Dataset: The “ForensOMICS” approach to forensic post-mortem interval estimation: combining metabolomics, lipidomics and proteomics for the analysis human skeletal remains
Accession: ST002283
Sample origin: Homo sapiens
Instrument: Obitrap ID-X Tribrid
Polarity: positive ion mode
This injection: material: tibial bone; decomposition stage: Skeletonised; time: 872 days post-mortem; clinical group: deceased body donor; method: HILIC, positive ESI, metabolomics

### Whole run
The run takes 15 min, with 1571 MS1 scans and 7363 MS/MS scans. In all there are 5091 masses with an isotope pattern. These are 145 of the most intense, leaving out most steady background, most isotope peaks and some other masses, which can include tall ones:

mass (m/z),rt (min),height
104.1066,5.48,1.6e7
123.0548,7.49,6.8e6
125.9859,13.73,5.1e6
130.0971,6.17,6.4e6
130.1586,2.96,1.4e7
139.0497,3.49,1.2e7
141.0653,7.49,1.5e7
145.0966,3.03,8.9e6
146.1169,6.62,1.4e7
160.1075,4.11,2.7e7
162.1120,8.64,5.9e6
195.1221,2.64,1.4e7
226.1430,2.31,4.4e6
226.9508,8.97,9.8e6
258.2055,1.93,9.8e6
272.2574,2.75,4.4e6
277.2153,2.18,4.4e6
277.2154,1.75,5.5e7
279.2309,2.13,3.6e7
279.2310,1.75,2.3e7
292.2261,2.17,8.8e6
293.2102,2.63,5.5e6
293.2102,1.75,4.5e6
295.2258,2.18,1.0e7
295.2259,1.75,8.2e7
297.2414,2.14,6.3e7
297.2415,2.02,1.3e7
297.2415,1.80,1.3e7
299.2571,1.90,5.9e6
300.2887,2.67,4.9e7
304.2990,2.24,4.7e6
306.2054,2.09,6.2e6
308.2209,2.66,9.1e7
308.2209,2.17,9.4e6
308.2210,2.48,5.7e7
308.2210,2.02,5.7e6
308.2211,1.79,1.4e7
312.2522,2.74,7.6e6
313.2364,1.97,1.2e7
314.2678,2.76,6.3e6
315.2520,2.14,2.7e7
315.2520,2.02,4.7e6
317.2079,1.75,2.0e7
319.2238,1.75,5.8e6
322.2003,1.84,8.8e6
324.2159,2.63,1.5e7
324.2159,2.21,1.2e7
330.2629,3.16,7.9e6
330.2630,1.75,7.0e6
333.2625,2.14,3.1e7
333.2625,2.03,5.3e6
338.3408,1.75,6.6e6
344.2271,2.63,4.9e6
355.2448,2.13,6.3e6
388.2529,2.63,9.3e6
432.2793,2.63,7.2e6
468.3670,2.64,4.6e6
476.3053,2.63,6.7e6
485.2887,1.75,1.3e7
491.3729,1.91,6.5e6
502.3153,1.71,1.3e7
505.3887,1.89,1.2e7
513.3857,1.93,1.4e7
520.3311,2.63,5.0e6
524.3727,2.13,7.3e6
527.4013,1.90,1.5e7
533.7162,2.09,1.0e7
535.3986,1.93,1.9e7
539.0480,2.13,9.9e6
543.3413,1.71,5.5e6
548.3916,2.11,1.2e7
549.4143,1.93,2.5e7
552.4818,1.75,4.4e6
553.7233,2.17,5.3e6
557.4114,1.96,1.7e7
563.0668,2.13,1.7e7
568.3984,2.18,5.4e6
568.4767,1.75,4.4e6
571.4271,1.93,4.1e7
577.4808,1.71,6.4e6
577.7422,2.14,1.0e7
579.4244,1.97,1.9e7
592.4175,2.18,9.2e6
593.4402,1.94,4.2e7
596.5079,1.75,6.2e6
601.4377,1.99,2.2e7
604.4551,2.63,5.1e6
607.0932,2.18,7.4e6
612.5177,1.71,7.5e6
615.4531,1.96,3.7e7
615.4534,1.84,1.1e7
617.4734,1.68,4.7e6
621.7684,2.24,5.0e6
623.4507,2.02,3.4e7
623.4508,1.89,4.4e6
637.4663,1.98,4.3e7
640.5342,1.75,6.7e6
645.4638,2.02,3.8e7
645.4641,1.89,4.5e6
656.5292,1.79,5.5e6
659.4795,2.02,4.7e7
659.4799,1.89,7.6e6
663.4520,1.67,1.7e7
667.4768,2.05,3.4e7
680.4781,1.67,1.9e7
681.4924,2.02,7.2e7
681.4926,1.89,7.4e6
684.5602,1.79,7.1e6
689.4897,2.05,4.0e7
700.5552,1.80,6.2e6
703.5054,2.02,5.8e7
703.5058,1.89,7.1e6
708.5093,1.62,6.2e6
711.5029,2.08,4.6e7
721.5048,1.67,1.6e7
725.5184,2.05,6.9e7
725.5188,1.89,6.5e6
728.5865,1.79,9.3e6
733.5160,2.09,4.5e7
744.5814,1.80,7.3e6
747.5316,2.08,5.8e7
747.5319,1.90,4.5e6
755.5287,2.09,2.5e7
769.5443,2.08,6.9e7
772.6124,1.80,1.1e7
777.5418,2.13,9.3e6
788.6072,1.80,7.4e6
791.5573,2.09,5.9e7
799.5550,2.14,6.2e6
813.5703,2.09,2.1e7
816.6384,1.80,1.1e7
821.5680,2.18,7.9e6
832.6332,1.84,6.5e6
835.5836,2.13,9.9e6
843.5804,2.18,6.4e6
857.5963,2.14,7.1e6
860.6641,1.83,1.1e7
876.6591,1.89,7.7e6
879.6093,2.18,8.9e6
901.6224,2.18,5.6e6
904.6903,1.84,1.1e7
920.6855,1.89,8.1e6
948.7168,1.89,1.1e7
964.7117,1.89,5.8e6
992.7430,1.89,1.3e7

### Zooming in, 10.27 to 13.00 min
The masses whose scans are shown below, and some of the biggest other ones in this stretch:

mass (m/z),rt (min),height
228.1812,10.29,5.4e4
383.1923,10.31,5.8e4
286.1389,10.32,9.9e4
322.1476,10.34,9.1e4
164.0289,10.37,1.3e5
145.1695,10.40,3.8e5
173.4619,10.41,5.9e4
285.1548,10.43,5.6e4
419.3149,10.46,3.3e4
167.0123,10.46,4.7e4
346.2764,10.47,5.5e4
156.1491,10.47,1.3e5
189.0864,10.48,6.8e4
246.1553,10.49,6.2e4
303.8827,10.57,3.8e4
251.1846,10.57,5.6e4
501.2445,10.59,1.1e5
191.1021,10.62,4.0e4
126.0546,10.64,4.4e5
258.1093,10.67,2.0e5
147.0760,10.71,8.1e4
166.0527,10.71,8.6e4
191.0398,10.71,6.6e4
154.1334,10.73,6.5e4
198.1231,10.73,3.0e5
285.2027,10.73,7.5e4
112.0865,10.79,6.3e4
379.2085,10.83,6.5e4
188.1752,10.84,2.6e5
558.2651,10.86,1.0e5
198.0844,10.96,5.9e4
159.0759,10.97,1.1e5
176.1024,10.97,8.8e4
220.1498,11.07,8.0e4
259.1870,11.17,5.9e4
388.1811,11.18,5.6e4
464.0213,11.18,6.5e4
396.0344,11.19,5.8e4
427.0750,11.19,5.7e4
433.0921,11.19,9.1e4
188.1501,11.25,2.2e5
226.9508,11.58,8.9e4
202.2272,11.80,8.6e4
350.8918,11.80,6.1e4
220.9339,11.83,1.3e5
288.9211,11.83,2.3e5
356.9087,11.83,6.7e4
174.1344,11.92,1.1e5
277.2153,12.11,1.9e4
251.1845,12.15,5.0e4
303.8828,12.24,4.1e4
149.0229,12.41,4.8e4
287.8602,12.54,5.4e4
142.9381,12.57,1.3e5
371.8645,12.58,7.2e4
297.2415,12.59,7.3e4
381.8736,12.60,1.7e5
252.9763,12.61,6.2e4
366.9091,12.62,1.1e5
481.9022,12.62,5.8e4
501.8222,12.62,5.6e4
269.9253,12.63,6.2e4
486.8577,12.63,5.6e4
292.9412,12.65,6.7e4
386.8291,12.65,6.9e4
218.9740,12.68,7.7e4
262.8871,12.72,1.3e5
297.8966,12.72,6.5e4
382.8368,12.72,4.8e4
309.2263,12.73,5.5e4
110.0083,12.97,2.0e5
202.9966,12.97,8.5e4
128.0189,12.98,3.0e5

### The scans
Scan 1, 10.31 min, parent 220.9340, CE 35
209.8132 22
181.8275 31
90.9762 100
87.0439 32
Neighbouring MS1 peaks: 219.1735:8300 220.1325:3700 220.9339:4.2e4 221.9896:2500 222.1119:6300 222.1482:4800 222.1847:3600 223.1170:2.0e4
Reads as inorganic or metal-containing ion. Estimated probability 0.65.

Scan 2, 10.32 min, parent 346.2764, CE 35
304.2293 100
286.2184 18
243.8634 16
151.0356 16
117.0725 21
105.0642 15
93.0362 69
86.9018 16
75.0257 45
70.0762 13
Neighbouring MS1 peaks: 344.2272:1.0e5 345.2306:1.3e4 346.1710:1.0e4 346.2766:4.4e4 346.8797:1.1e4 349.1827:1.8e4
Mass differences fit C3H6 to 304.2293. Ranked ion formulas (unconfirmed): C19H40NO2S+ 0.63. If right, neutral C19H39NO2S, [M+H]+. If C19H40NO2S+: fragment formulas: 304.2293 C16H34NO2S+, 286.2184 C16H32NOS+, 117.0725 C6H13S+, 93.0362 C3H9OS+, 75.0257 C3H7S+.

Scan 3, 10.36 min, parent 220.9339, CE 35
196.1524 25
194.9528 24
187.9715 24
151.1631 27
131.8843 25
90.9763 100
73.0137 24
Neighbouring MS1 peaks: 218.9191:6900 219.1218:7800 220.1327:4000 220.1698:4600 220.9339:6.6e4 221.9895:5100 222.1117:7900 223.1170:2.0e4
Reads as inorganic or metal-containing ion. Estimated probability 0.65.

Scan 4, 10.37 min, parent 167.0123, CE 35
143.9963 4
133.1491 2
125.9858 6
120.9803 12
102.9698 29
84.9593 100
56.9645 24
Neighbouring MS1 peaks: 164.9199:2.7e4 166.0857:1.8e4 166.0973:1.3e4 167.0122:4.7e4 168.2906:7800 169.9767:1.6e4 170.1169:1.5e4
Probably not a sample metabolite as such: calcium adduct ion, CaC5H7N2O2+. Estimated probability 0.75.

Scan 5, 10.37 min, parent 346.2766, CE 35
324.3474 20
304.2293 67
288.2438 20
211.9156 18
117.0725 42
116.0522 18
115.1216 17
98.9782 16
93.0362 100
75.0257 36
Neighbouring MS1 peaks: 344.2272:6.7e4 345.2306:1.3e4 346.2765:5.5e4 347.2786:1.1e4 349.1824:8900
Mass differences fit C3H6 to 304.2293. Ranked ion formulas (unconfirmed): C19H40NO2S+ 0.57. If right, neutral C19H39NO2S, [M+H]+. If C19H40NO2S+: fragment formulas: 304.2293 C16H34NO2S+, 117.0725 C6H13S+, 116.0522 C5H10NS+, 93.0362 C3H9OS+, 75.0257 C3H7S+.

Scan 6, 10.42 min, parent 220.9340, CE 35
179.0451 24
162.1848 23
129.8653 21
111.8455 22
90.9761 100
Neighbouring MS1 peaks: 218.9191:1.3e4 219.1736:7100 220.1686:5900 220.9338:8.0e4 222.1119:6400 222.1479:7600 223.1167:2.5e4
Reads as inorganic or metal-containing ion. Estimated probability 0.65.

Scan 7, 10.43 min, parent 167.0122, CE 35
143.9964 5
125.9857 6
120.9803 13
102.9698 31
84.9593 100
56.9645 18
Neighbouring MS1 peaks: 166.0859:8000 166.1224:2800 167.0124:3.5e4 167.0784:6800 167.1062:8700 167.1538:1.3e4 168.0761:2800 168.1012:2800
Probably not a sample metabolite as such: calcium adduct ion, CaC5H7N2O2+. Estimated probability 0.75.

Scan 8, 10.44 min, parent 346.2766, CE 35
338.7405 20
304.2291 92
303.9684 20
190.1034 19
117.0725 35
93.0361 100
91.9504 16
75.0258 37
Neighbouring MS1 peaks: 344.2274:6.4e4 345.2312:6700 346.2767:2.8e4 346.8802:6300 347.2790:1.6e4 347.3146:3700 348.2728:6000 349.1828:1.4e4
Mass differences fit C3H6 to 304.2291.

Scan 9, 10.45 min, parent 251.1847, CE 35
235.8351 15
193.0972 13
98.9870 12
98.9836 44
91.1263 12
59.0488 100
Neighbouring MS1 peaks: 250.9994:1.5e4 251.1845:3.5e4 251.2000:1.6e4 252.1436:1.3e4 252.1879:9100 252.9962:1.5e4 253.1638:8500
Tentatively Tetrapropylene glycol, CC(O)COC(C)COC(C)COC(C)CO (C12H26O5, [M+H]+). A better scan would help confirm this. Estimated probability 0.60.
Annotated peaks:
  59.0488: C3H7O+ (C9H20O4 lost)
Candidates for C12H26O5 [M+H]+, with the chance of each:
  Tetrapropylene glycol, CC(O)COC(C)COC(C)COC(C)CO, p=60%
  CC(O)COC(C)COCC(C)OCC(C)O, p=3%
  other, p=37%

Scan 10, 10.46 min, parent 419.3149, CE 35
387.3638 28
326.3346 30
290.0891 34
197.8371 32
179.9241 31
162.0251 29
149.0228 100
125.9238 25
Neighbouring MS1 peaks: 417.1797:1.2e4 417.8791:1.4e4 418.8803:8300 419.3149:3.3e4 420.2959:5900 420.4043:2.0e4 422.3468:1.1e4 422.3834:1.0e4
Composition C26H43O4+; not identified further. A better scan would help confirm this. Much of the strong signal is not assigned to this ion.

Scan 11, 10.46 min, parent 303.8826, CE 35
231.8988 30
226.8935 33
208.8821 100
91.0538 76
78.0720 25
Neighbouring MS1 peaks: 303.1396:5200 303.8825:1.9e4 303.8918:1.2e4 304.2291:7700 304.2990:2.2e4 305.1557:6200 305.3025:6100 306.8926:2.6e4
Reads as inorganic or metal-containing ion. Estimated probability 0.65. The spectrum may be mixed.

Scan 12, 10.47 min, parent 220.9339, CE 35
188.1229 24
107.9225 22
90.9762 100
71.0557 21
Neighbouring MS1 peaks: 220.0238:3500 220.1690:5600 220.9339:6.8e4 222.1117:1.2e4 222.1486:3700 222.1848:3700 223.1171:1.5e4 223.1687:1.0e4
Reads as inorganic or metal-containing ion. Estimated probability 0.65.

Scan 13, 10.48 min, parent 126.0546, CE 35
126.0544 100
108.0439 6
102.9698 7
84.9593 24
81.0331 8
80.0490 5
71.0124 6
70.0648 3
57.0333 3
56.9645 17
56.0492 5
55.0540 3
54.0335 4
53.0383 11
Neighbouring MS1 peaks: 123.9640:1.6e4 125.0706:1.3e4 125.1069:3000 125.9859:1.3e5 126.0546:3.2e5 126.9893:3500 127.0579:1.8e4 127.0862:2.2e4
Likely formula C6H7NO2 ([M+H]+, ion C6H8NO2+). Estimated probability 0.80.
Annotated peaks:
  53.0383: C4H5+ (C2H3NO2 lost)
  54.0335: C3H4N+ (C3H4O2 lost)
  55.0540: C4H7+ (C2HNO2 lost)
  56.0492: C3H6N+ (C3H2O2 lost)
  57.0333: C3H5O+ (C3H3NO lost)
  70.0648: C4H8N+ (C2O2 lost)
  71.0124: C3H3O2+ (C3H5N lost)
  80.0490: C5H6N+ (CH2O2 lost)
  81.0331: C5H5O+ (CH3NO lost)
  108.0439: C6H6NO+ (H2O lost)
  126.0544: C6H8NO2+ (precursor)
Candidates for C6H7NO2 [M+H]+, with the chance of each:
  7-methyl-4H-1,4-oxazepin-5-one, CC1=CC(=O)NC=CO1, p=9%
  2-methyl-4H-1,4-oxazepin-5-one, CC1=CNC(=O)C=CO1, p=6%
  Cc1occc(=O)c1N (in silico), p=4%
  2-methyl-1,4-oxazepin-6-ol, CC1=CN=CC(O)=CO1, p=3%
  Cc1c(N)occc1=O (in silico), p=3%
  other, p=75%

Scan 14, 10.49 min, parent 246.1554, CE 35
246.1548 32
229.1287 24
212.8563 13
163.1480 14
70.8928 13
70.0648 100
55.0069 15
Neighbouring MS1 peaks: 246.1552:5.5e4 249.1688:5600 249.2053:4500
Likely formula C9H19N5O3 ([M+H]+, ion C9H20N5O3+). A better scan would help confirm this. Estimated probability 0.92.
Annotated peaks:
  70.0648: C4H8N+ (C5H12N4O3 lost)
  229.1287: C9H17N4O3+ (NH3 lost)
  246.1548: C9H20N5O3+ (precursor)
Candidates for C9H19N5O3 [M+H]+, with the chance of each:
  Arginylalanine, CC(NC(=O)C(N)CCCNC(=N)N)C(=O)O, p=38%
  alanylarginine, CC(N)C(=O)NC(CCCN=C(N)N)C(=O)O, p=4%
  other, p=58%

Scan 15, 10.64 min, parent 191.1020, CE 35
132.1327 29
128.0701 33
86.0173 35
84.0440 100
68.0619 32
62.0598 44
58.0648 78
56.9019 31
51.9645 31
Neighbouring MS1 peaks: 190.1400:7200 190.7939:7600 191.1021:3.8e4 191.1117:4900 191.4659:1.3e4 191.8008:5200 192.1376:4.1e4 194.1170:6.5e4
Likely formula C7H14N2O4 ([M+H]+, ion C7H15N2O4+). Estimated probability 0.82. Class: Carboxylic acids and derivatives.
Annotated peaks:
  58.0648: C3H8N+ (C4H7NO4 lost)
  62.0598: C2H8NO+ (C5H7NO3 lost)
  84.0440: C4H6NO+ (C3H9NO3 lost)
  128.0701: C6H10NO2+ (CH5NO2 lost)
Candidates for C7H14N2O4 [M+H]+, with the chance of each:
  n5-(2-hydroxyethyl)-l-glutamine, NC(CCC(=O)NCCO)C(=O)O, p=14%
  2-amino-5-(2-aminoethoxy)-5-oxopentanoic acid, NCCOC(=O)CCC(N)C(=O)O, p=9%
  other, p=77%

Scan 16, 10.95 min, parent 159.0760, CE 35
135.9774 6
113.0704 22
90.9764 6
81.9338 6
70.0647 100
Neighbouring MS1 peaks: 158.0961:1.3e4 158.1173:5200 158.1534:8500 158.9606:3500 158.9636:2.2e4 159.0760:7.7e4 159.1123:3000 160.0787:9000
Likely formula C6H10N2O3 ([M+H]+, ion C6H11N2O3+). Estimated probability 0.83.
Annotated peaks:
  70.0647: C4H8N+ (C2H3NO3 lost)
  113.0704: C5H9N2O+ (CH2O2 lost)

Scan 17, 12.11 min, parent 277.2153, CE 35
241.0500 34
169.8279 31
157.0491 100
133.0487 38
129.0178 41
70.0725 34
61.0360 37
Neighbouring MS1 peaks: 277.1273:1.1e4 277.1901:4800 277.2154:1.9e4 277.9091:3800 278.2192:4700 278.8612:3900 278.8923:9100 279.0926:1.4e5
Tentative composition C18H29O2+. Possibly formed in the source. Much of the strong signal is not assigned to this ion. The spectrum may be mixed.

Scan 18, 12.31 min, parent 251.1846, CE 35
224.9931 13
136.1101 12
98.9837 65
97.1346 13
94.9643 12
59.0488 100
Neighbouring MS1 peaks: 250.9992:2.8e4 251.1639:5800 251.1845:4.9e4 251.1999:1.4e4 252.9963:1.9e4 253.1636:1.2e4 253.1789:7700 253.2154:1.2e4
Composition C12H27O5+; not identified further. A better scan would help confirm this. Much of the strong signal is not assigned to this ion.

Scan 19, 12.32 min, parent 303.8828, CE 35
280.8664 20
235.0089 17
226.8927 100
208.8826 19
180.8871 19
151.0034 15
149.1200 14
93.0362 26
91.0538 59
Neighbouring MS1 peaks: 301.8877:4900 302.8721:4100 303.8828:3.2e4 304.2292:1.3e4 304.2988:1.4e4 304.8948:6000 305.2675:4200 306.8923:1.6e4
Reads as inorganic or metal-containing ion. Estimated probability 0.80.

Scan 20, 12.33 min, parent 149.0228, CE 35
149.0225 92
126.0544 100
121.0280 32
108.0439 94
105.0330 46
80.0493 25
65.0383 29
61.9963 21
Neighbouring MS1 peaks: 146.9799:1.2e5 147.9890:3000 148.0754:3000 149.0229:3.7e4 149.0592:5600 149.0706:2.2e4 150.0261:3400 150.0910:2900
Composition C8H5O3+; not identified further. Much of the strong signal is not assigned to this ion.

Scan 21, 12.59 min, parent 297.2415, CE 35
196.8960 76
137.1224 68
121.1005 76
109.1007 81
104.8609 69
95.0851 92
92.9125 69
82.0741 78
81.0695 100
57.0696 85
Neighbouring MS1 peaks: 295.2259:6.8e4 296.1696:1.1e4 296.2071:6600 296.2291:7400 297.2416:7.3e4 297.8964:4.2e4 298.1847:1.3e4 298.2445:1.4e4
Composition C18H33O3+; not identified further. Estimated probability 0.93.
Annotated peaks:
  57.0696: C4H9+
  81.0695: C6H9+
  95.0851: C7H11+
  109.1007: C8H13+ (C10H20O3 lost)
  121.1005: C9H13+ (C9H20O3 lost)
Candidates for C18H32O3 [M+H]+, with the chance of each:
  CC(C)=CCCC(C)=CCCC(C)=CCOC(CO)CO, p=19%
  CC(C)=CCCC(C)=CCCC(C)OC(=O)OCC(C)C, p=6%
  ethyl 3-hydroxy-4,8,12-trimethyltrideca-7,11-dienoate, CCOC(=O)CC(O)C(C)CCC=C(C)CCC=C(C)C, p=4%
  other, p=71%

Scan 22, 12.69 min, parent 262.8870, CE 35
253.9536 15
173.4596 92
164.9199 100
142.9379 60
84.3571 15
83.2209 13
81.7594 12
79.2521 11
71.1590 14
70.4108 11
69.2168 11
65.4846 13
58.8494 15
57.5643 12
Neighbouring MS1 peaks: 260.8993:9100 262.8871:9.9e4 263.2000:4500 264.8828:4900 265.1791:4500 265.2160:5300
Reads as inorganic or metal-containing ion. A better scan would help confirm this. Estimated probability 0.78.

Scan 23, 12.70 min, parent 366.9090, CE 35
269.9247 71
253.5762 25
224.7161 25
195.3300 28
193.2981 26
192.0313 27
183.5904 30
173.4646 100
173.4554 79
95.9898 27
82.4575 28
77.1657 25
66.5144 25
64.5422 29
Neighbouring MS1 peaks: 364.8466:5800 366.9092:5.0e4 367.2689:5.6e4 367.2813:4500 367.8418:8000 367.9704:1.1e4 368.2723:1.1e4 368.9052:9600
Reads as inorganic or metal-containing ion. A better scan would help confirm this. Estimated probability 0.78. The spectrum may be mixed.

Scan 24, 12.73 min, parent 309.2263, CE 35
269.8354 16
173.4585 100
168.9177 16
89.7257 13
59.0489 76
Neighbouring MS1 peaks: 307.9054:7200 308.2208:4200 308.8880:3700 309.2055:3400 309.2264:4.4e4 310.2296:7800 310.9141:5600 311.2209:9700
Tentatively PPG (5), CC(O)COC(C)COC(C)COC(C)COC(C)CO (C15H32O6, [M+H]+). Much of the strong signal is not assigned to this ion.

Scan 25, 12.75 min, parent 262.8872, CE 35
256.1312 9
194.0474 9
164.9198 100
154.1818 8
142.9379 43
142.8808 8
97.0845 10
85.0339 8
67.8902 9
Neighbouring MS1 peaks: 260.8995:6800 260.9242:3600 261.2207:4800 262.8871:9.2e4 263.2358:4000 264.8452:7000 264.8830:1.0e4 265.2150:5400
Reads as inorganic or metal-containing ion. A better scan would help confirm this. Estimated probability 0.78.

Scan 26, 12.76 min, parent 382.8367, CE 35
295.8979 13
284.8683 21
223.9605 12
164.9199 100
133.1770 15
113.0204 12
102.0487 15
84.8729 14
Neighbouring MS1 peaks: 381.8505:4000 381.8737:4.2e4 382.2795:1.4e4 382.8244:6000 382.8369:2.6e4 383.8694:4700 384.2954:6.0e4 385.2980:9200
Reads as inorganic or metal-containing ion. A better scan would help confirm this. Estimated probability 0.78.

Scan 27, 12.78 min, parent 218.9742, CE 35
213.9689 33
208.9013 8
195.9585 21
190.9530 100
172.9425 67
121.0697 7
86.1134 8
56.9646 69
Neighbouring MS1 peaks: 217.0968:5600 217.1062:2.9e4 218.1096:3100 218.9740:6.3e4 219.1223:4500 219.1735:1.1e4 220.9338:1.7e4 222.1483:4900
Reads as inorganic or metal-containing ion. Estimated probability 0.80.

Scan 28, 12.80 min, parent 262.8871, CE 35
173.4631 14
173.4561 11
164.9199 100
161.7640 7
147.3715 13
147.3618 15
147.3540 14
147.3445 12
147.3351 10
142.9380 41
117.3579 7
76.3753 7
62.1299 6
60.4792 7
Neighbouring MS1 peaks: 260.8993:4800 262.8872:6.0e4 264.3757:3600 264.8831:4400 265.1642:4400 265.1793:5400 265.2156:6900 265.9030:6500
Reads as inorganic or metal-containing ion. A better scan would help confirm this. Estimated probability 0.78.

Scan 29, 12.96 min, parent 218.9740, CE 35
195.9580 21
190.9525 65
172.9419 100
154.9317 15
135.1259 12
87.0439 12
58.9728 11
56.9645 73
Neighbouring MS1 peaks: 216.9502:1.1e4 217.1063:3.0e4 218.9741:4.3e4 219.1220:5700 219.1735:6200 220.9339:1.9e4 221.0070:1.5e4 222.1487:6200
Reads as inorganic or metal-containing ion. Estimated probability 0.80.

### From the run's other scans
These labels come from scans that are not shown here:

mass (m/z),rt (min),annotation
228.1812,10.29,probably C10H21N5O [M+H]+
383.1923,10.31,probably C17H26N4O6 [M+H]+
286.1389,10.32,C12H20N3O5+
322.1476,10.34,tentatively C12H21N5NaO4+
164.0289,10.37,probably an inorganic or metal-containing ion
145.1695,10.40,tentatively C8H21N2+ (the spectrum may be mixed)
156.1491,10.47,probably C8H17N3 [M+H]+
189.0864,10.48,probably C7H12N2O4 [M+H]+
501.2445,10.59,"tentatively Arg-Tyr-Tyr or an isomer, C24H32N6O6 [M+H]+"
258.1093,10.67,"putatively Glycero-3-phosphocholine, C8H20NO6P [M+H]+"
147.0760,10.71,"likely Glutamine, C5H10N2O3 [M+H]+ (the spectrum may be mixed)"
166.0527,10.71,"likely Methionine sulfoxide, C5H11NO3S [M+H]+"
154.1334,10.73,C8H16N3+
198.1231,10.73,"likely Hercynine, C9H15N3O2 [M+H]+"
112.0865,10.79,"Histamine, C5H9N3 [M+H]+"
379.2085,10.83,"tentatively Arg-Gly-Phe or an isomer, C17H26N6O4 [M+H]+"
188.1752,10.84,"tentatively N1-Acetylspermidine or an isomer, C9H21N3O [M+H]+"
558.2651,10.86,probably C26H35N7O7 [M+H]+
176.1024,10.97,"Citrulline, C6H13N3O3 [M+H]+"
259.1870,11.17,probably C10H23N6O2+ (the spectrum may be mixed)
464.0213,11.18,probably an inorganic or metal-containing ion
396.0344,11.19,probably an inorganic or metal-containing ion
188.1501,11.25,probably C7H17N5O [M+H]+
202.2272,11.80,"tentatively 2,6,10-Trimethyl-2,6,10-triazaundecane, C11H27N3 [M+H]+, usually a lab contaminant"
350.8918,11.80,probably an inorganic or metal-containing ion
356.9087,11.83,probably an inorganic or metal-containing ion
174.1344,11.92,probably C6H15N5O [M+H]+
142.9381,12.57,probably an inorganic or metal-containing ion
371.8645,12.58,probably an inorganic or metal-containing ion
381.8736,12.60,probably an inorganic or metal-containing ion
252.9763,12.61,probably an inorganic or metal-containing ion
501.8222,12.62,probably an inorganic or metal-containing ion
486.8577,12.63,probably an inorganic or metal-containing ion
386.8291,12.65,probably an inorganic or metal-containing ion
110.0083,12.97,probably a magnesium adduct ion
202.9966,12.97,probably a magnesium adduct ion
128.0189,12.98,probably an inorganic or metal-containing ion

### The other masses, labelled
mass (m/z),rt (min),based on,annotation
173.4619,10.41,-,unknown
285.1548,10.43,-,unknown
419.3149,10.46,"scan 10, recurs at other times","probably C26H43O4+ (the spectrum may be mixed) (perhaps background, or a peak's tail)"
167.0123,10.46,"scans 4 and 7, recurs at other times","probably a calcium adduct ion (perhaps background, or a peak's tail)"
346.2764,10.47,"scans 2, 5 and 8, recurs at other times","unknown (perhaps background, or a peak's tail)"
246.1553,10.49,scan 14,probably C9H19N5O3 [M+H]+
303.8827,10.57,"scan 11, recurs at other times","probably an inorganic or metal-containing ion (perhaps background, or a peak's tail)"
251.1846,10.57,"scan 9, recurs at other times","tentatively Tetrapropylene glycol, C12H26O5 [M+H]+, usually a lab contaminant (perhaps background, or a peak's tail)"
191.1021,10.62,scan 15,probably C7H14N2O4 [M+H]+
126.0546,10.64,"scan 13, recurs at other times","probably C6H7NO2 [M+H]+ (perhaps background, or a peak's tail)"
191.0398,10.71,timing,probably [M+2Na-H]+ of the molecule that gives 147.0760 (likely Glutamine)
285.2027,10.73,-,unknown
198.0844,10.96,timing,probably [M+Na]+ of the molecule that gives 176.1024 (Citrulline)
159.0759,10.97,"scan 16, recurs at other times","probably C6H10N2O3 [M+H]+ (perhaps background, or a peak's tail)"
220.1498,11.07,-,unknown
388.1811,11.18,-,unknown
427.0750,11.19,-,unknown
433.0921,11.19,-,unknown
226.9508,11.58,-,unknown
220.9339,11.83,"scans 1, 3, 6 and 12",probably an inorganic or metal-containing ion
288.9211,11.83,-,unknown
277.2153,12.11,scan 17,tentatively C18H29O2+ (the spectrum may be mixed)
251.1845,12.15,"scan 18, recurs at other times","probably C12H27O5+ (the spectrum may be mixed) (perhaps background, or a peak's tail)"
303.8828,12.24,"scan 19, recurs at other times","probably an inorganic or metal-containing ion (perhaps background, or a peak's tail)"
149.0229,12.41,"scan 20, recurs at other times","probably C8H5O3+ (the spectrum may be mixed) (perhaps background, or a peak's tail)"
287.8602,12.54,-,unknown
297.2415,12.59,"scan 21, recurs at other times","C18H33O3+ (perhaps background, or a peak's tail)"
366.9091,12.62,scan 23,probably an inorganic or metal-containing ion
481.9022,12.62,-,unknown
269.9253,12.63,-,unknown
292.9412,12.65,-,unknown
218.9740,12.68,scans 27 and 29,probably an inorganic or metal-containing ion
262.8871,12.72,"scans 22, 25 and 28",probably an inorganic or metal-containing ion
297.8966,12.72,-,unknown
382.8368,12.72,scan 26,probably an inorganic or metal-containing ion
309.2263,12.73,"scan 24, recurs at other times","tentatively PPG (5), C15H32O6 [M+H]+ (the spectrum may be mixed), usually a lab contaminant (perhaps background, or a peak's tail)"

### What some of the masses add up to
- At 10.71 min, 2 masses probably come from one molecule, likely Glutamine (C5H10N2O3): 147.0760 [M+H]+ and 191.0398 [M+2Na-H]+.
- At 10.97 min, 2 masses probably come from one molecule, Citrulline (C6H13N3O3): 176.1024 [M+H]+ and 198.0844 [M+Na]+.